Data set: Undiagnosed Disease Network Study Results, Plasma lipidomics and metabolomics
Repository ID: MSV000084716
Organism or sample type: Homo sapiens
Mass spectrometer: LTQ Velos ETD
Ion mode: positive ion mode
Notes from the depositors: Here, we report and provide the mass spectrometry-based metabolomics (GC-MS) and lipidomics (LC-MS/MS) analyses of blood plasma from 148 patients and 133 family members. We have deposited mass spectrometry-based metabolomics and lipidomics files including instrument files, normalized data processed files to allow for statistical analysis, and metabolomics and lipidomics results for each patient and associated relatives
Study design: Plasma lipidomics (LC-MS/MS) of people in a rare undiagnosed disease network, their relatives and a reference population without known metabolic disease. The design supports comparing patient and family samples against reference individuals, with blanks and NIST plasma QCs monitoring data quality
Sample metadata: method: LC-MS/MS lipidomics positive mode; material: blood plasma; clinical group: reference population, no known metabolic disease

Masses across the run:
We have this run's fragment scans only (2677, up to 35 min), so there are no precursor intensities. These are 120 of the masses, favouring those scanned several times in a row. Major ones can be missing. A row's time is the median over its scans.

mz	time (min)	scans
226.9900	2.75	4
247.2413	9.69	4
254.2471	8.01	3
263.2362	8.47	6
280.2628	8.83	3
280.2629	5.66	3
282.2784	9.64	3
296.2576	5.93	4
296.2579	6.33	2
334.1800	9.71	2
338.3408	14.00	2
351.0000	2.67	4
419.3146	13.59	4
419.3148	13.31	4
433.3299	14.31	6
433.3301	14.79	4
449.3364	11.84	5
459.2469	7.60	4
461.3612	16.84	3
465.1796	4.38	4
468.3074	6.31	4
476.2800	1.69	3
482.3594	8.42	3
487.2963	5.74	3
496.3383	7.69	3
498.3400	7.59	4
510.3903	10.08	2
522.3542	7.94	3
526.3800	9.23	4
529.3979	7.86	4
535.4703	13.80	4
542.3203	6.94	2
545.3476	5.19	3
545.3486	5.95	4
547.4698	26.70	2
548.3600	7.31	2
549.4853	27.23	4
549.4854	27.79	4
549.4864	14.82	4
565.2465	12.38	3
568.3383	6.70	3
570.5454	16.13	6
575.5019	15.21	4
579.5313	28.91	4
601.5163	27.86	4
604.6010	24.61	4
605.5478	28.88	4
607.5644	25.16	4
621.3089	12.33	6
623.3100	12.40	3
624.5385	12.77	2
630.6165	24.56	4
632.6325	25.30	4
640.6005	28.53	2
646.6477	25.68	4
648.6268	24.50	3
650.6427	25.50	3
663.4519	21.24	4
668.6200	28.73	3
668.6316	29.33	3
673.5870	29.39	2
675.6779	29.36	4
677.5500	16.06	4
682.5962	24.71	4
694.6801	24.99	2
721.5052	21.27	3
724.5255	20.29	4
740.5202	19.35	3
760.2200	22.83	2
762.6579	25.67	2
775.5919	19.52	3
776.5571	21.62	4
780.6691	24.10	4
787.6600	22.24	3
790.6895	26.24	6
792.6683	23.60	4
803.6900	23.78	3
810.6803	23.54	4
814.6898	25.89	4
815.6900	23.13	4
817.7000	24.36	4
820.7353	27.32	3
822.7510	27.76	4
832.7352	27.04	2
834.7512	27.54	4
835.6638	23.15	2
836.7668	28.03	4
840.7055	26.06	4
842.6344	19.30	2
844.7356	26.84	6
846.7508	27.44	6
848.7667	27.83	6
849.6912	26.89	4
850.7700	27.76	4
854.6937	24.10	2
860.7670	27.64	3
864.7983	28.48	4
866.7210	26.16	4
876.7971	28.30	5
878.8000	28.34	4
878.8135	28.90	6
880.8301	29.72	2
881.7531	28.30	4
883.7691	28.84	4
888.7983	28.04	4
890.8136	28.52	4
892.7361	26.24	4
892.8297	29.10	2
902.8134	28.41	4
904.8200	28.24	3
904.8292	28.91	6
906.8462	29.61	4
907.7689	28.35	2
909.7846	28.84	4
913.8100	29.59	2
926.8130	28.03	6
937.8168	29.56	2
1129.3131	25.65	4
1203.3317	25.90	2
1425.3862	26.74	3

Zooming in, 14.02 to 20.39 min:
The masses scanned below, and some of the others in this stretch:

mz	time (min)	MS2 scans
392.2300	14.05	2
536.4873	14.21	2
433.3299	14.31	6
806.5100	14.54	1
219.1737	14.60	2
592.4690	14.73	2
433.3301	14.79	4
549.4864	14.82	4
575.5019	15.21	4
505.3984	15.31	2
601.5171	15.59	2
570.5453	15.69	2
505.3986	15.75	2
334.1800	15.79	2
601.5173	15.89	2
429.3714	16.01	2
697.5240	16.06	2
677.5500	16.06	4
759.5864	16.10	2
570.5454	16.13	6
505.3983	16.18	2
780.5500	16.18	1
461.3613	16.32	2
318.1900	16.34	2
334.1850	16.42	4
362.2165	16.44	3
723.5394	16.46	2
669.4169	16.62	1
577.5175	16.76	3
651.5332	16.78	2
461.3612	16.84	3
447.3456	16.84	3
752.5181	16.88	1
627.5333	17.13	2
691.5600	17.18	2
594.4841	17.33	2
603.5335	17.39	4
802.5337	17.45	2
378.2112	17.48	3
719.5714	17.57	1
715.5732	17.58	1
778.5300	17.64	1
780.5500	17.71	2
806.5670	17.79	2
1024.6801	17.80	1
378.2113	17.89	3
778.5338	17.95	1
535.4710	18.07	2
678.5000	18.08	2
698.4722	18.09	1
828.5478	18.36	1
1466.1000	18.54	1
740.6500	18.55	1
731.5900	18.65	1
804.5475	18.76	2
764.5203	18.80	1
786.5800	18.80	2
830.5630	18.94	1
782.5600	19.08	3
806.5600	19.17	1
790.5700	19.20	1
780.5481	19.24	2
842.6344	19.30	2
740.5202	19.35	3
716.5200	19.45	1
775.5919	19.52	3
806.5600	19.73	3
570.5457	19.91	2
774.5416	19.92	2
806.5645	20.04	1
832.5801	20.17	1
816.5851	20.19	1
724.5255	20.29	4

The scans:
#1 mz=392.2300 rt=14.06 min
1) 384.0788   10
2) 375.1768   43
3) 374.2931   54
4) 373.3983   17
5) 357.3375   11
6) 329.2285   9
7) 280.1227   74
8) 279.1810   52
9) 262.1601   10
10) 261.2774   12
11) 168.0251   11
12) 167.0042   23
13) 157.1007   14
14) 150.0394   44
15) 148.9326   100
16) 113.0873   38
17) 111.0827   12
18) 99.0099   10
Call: Low-mass fragments fit 157.1007 C12H13+.

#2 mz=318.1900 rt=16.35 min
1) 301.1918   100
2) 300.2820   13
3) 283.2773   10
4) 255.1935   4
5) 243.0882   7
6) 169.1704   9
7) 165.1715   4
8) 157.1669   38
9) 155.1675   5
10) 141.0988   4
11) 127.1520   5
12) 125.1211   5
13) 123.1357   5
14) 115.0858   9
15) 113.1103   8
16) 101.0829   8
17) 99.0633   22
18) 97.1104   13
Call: Composition C15H28NO6+; not identified further. A better scan would help confirm this. Much of the strong signal is not assigned to this ion.

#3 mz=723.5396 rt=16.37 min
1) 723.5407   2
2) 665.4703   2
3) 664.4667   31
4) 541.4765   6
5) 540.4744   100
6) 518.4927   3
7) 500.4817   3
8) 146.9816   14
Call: Tentatively the lipid SM 34:2;O2 (C39H77N2O6P, [M+Na]+).
Fragment ions: m/z 146.9816 C2H5NaO4P+; m/z 664.4667 C36H68NNaO6P+; m/z 723.5407 C39H77N2NaO6P+ (precursor)

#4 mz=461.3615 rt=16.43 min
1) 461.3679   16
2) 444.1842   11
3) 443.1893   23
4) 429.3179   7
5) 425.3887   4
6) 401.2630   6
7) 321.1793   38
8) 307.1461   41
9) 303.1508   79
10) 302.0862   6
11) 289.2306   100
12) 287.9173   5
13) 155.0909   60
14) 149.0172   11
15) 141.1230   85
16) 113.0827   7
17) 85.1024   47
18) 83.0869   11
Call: Composition C29H49O4+; not identified further. A better scan would help confirm this. Much of the strong signal is not assigned to this ion.

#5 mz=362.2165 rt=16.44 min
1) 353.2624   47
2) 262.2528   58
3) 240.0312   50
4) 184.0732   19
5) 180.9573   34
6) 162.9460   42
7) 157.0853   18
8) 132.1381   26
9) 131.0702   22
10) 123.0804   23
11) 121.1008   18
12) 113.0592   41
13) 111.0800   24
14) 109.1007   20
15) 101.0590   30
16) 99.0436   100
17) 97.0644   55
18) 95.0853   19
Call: Composition C17H32NO7+; not identified further. A better scan would help confirm this.
Fragment ions: m/z 95.0853 C7H11+; m/z 97.0644 C6H9O+; m/z 99.0436 C5H7O2+; m/z 101.0590 C5H9O2+; m/z 109.1007 C8H13+; m/z 111.0800 C7H11O+; m/z 113.0592 C6H9O2+; m/z 121.1008 C9H13+; m/z 123.0804 C8H11O+; m/z 131.0702 C6H11O3+; m/z 157.0853 C8H13O3+

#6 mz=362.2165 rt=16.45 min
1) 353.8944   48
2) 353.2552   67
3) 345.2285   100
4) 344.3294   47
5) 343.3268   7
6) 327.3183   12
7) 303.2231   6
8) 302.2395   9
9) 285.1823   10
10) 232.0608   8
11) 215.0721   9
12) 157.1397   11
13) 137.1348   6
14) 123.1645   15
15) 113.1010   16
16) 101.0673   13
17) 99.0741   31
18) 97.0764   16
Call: Composition C17H32NO7+; not identified further. A better scan would help confirm this.

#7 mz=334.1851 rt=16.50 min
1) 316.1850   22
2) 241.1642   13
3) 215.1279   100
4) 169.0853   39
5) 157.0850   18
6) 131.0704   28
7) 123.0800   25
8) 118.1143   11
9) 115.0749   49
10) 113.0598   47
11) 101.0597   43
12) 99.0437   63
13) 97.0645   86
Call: Best ion formula, uncertain: C15H28NO7+. The call may need more than this one scan.
Fragment ions: m/z 97.0645 C6H9O+; m/z 99.0437 C5H7O2+; m/z 101.0597 C5H9O2+; m/z 113.0598 C6H9O2+; m/z 115.0749 C6H11O2+; m/z 123.0800 C8H11O+; m/z 131.0704 C6H11O3+; m/z 157.0850 C8H13O3+; m/z 169.0853 C9H13O3+; m/z 215.1279 C11H19O4+

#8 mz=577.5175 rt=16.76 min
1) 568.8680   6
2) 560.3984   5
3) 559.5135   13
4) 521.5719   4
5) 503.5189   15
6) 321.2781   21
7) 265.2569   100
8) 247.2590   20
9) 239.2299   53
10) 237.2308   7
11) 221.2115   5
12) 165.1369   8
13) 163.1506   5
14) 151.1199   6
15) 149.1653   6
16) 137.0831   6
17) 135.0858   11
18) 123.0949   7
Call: Best ion formula, uncertain: C37H69O4+.

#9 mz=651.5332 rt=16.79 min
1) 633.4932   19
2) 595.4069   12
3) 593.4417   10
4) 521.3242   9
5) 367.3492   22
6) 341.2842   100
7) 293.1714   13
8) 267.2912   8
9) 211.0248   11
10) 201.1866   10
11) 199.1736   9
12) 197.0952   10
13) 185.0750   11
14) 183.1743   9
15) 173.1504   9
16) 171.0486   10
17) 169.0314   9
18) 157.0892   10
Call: Ion C43H71O4+, likely [M+H-H2O]+ of C43H72O5; structure open. Class: Glycerolipids. A better scan would help confirm this.
Fragment ions: m/z 183.1743 C12H23O+; m/z 197.0952 C14H13O+; m/z 341.2842 C24H37O+

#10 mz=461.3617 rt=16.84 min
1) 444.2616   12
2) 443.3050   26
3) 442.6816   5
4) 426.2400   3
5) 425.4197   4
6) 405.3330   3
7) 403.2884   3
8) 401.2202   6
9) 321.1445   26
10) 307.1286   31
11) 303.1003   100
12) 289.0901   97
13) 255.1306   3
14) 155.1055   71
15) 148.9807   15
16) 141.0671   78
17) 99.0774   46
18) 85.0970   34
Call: Best ion formula, uncertain: C29H49O4+. A better scan would help confirm this. Much of the strong signal is not assigned to this ion.

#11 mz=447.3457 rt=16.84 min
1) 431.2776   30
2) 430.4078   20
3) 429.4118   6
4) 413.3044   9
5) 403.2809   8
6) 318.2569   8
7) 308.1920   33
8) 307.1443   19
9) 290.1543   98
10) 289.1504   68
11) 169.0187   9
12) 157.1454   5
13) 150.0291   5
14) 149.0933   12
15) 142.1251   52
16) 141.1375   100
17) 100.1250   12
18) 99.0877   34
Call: Best ion formula, uncertain: C28H47O4+. A better scan would help confirm this. Much of the strong signal is not assigned to this ion.

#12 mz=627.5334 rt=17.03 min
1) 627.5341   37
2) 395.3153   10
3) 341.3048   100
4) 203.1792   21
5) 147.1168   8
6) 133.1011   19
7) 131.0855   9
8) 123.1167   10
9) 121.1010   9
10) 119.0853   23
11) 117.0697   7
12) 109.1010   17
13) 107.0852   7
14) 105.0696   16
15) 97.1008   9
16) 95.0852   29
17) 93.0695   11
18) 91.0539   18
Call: Best ion formula, uncertain: C41H71O4+.
Fragment ions: m/z 91.0539 C7H7+; m/z 93.0695 C7H9+; m/z 95.0852 C7H11+; m/z 97.1008 C7H13+; m/z 105.0696 C8H9+; m/z 107.0852 C8H11+; m/z 109.1010 C8H13+; m/z 117.0697 C9H9+; m/z 119.0853 C9H11+; m/z 121.1010 C9H13+; m/z 123.1167 C9H15+; m/z 131.0855 C10H11+; m/z 133.1011 C10H13+; m/z 147.1168 C11H15+; m/z 203.1792 C15H23+; m/z 341.3048 C21H41O3+; m/z 395.3153 C24H43O4+; m/z 627.5341 C41H71O4+ (precursor)

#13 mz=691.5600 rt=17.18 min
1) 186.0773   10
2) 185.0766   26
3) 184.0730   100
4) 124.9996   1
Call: Reads as inorganic or metal-containing ion. A better scan would help confirm this.

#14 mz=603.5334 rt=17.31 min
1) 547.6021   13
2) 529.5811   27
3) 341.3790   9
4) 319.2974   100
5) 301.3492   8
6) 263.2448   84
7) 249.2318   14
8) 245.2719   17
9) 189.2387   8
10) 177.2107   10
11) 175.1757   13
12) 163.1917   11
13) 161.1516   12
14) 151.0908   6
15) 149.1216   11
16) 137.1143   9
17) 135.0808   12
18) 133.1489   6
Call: Best ion formula, uncertain: C39H71O4+.

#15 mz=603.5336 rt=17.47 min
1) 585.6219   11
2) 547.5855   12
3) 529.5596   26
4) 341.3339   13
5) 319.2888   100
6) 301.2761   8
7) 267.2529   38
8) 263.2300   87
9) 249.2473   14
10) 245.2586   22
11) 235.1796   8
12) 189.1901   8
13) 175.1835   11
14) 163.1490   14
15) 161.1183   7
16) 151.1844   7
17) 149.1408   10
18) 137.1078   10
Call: Best ion formula, uncertain: C39H71O4+.

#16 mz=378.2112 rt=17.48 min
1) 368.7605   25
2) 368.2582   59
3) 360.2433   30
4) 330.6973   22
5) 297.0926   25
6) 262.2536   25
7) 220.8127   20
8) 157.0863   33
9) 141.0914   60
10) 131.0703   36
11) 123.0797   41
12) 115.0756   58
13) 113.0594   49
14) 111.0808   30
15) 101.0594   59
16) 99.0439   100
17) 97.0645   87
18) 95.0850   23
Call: Best ion formula, uncertain: C17H32NO8+. The call may need more than this one scan.
Fragment ions: m/z 95.0850 C7H11+; m/z 97.0645 C6H9O+; m/z 99.0439 C5H7O2+; m/z 101.0594 C5H9O2+; m/z 111.0808 C7H11O+; m/z 113.0594 C6H9O2+; m/z 115.0756 C6H11O2+; m/z 123.0797 C8H11O+; m/z 131.0703 C6H11O3+; m/z 141.0914 C8H13O2+; m/z 157.0863 C8H13O3+

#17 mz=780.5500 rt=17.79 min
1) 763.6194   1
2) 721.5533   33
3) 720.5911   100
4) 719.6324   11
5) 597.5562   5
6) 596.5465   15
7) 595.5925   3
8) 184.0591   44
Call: Best ion formula, uncertain: C44H79NO8P+. A better scan would help confirm this. Much of the strong signal is not assigned to this ion.

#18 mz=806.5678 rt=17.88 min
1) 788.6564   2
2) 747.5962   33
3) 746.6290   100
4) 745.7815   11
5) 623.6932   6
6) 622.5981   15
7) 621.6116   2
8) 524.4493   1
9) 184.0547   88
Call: Best ion formula, uncertain: C46H81NO8P+. A better scan would help confirm this. Much of the strong signal is not assigned to this ion.

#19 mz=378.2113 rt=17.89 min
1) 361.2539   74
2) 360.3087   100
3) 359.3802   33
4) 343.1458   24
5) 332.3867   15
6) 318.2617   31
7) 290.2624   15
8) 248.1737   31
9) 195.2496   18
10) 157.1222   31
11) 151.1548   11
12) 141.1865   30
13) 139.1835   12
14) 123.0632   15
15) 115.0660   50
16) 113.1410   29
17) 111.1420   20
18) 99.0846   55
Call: Best ion formula, uncertain: C17H32NO8+. A better scan would help confirm this. Much of the strong signal is not assigned to this ion.

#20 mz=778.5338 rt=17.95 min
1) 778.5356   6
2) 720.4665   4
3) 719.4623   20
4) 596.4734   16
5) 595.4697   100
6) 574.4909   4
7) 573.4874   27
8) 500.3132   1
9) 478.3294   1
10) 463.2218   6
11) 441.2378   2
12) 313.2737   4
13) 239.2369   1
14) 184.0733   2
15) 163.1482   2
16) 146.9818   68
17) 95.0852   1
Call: Best ion formula, uncertain: C42H78NNaO8P+. Class: Glycerophospholipids.
Fragment ions: m/z 146.9818 C2H5NaO4P+; m/z 313.2737 C19H37O3+; m/z 463.2218 C23H37NaO6P+; m/z 573.4874 C37H65O4+; m/z 719.4623 C39H69NaO8P+; m/z 778.5356 C42H78NNaO8P+ (precursor)

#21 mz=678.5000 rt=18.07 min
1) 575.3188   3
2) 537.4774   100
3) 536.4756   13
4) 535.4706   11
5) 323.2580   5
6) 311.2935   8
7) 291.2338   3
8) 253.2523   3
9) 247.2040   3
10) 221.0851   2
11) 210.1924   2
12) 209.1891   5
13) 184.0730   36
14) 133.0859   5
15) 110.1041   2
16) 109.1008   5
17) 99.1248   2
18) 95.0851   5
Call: Reads as inorganic or metal-containing ion. A better scan would help confirm this.

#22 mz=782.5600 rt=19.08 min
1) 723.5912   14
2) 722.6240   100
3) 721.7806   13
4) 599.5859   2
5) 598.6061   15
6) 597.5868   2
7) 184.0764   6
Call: Best ion formula, uncertain: C42H82NNaO8P+. A better scan would help confirm this. Much of the strong signal is not assigned to this ion.

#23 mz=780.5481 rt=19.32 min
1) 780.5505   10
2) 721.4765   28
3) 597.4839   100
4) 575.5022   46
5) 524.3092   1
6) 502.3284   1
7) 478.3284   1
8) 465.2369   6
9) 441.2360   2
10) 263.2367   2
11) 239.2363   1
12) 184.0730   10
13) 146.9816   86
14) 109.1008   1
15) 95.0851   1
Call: Ion C42H80NNaO8P+, likely [M+Na]+ of C42H80NO8P; structure open. Class: Glycerophospholipids.
Fragment ions: m/z 146.9816 C2H5NaO4P+; m/z 465.2369 C23H39NaO6P+; m/z 721.4765 C39H71NaO8P+; m/z 780.5505 C42H80NNaO8P+ (precursor)

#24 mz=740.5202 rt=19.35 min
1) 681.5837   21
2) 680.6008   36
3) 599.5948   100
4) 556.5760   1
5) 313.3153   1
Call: Composition C41H75NO8P+; not identified further. A better scan would help confirm this. Much of the strong signal is not assigned to this ion.

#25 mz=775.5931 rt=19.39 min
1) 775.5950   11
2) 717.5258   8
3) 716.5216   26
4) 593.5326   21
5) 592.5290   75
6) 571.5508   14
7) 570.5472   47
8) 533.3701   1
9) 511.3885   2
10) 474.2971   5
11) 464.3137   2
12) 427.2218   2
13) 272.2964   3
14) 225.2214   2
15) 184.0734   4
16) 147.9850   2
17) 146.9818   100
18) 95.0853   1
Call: Best ion formula, uncertain: C42H84N2O8P+. A better scan would help confirm this.
Fragment ions: m/z 184.0734 C5H15NO4P+; m/z 474.2971 C24H45NO6P+; m/z 592.5290 C37H70NO4+; m/z 716.5216 C39H75NO8P+; m/z 775.5950 C42H84N2O8P+ (precursor)

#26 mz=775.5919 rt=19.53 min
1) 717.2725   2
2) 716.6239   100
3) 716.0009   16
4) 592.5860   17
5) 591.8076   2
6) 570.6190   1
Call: Best ion formula, uncertain: C42H84N2O8P+. A better scan would help confirm this.

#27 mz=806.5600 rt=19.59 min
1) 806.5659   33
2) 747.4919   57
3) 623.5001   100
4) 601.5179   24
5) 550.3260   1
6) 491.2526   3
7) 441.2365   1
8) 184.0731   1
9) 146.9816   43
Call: Probably PC 36:3, C44H82NO8P, as [M+Na]+.
Fragment ions: m/z 146.9816 C2H5NaO4P+; m/z 747.4919 C41H73NaO8P+; m/z 806.5659 C44H82NNaO8P+ (precursor)

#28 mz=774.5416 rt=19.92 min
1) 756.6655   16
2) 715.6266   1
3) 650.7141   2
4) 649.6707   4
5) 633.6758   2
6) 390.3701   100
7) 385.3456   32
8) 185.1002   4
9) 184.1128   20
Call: Composition C45H77NO7P+; not identified further. A better scan would help confirm this.

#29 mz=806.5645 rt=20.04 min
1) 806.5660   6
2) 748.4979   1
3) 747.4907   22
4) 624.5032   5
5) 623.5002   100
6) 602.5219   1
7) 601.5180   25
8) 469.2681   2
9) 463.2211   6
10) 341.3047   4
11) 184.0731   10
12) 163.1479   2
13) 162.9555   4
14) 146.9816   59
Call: Best ion formula, uncertain: C44H82NNaO8P+. Class: Glycerophospholipids.
Fragment ions: m/z 146.9816 C2H5NaO4P+; m/z 341.3047 C21H41O3+; m/z 463.2211 C23H37NaO6P+; m/z 747.4907 C41H73NaO8P+; m/z 806.5660 C44H82NNaO8P+ (precursor)

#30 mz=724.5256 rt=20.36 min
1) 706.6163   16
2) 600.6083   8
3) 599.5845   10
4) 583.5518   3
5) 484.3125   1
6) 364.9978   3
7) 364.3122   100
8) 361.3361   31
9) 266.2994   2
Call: Best ion formula, uncertain: C41H75NO7P+. Class: Glycerophospholipids. A better scan would help confirm this.

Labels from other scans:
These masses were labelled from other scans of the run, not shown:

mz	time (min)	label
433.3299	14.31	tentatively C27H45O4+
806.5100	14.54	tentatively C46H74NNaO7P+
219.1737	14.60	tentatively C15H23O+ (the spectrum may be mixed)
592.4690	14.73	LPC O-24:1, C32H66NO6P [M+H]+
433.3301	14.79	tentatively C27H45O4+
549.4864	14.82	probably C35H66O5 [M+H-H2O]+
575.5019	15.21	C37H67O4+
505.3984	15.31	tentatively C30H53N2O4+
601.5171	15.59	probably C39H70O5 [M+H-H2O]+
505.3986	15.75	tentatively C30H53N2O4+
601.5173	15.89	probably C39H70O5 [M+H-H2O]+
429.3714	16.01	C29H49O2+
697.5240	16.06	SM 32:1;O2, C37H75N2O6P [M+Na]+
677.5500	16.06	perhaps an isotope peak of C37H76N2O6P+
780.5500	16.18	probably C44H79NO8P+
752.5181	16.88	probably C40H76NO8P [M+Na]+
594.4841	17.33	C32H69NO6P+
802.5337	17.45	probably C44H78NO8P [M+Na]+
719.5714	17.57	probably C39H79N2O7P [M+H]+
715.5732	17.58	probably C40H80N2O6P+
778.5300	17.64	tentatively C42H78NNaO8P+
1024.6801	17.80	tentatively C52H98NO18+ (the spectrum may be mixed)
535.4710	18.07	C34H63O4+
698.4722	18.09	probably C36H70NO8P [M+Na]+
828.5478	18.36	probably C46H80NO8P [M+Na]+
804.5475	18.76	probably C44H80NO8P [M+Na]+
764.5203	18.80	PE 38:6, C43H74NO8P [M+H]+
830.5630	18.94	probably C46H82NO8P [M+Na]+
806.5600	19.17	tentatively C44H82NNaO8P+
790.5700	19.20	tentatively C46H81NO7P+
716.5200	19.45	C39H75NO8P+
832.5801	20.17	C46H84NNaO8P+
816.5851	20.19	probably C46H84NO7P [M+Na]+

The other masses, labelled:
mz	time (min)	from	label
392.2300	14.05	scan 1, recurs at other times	unassigned (perhaps background, or a peak's tail)
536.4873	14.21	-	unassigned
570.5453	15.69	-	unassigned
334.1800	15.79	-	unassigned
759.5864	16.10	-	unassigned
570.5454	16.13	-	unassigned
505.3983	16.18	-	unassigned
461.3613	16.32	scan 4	probably C29H49O4+ (the spectrum may be mixed)
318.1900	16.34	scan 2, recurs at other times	probably C15H28NO6+ (the spectrum may be mixed) (perhaps background, or a peak's tail)
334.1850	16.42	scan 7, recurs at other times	tentatively C15H28NO7+ (perhaps background, or a peak's tail)
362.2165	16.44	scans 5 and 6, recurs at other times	probably C17H32NO7+ (perhaps background, or a peak's tail)
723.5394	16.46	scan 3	tentatively SM 34:2;O2, C39H77N2O6P [M+Na]+
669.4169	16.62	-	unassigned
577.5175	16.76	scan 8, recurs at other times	tentatively C37H69O4+ (perhaps background, or a peak's tail)
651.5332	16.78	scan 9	probably C43H72O5 [M+H-H2O]+
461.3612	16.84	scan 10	tentatively C29H49O4+ (the spectrum may be mixed)
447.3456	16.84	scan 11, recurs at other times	tentatively C28H47O4+ (the spectrum may be mixed) (perhaps background, or a peak's tail)
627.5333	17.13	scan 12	tentatively C41H71O4+
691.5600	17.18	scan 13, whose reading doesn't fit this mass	unassigned
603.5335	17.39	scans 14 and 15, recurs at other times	tentatively C39H71O4+ (perhaps background, or a peak's tail)
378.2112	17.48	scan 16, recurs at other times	tentatively C17H32NO8+ (perhaps background, or a peak's tail)
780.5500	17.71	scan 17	tentatively C44H79NO8P+ (the spectrum may be mixed)
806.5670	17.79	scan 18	tentatively C46H81NO8P+ (the spectrum may be mixed)
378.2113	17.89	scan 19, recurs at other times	tentatively C17H32NO8+ (the spectrum may be mixed) (perhaps background, or a peak's tail)
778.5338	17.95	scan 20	tentatively C42H78NNaO8P+
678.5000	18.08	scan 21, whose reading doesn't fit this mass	unassigned
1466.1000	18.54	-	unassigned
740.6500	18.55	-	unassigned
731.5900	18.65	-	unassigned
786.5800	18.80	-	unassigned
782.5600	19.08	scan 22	tentatively C42H82NNaO8P+ (the spectrum may be mixed)
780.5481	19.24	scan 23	probably C42H80NO8P [M+Na]+
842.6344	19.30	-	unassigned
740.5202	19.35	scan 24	probably C41H75NO8P+ (the spectrum may be mixed)
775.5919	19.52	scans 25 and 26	tentatively C42H84N2O8P+
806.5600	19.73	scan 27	likely PC 36:3, C44H82NO8P [M+Na]+
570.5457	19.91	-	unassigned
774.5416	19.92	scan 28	probably C45H77NO7P+
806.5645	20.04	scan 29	tentatively C44H82NNaO8P+
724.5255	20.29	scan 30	tentatively C41H75NO7P+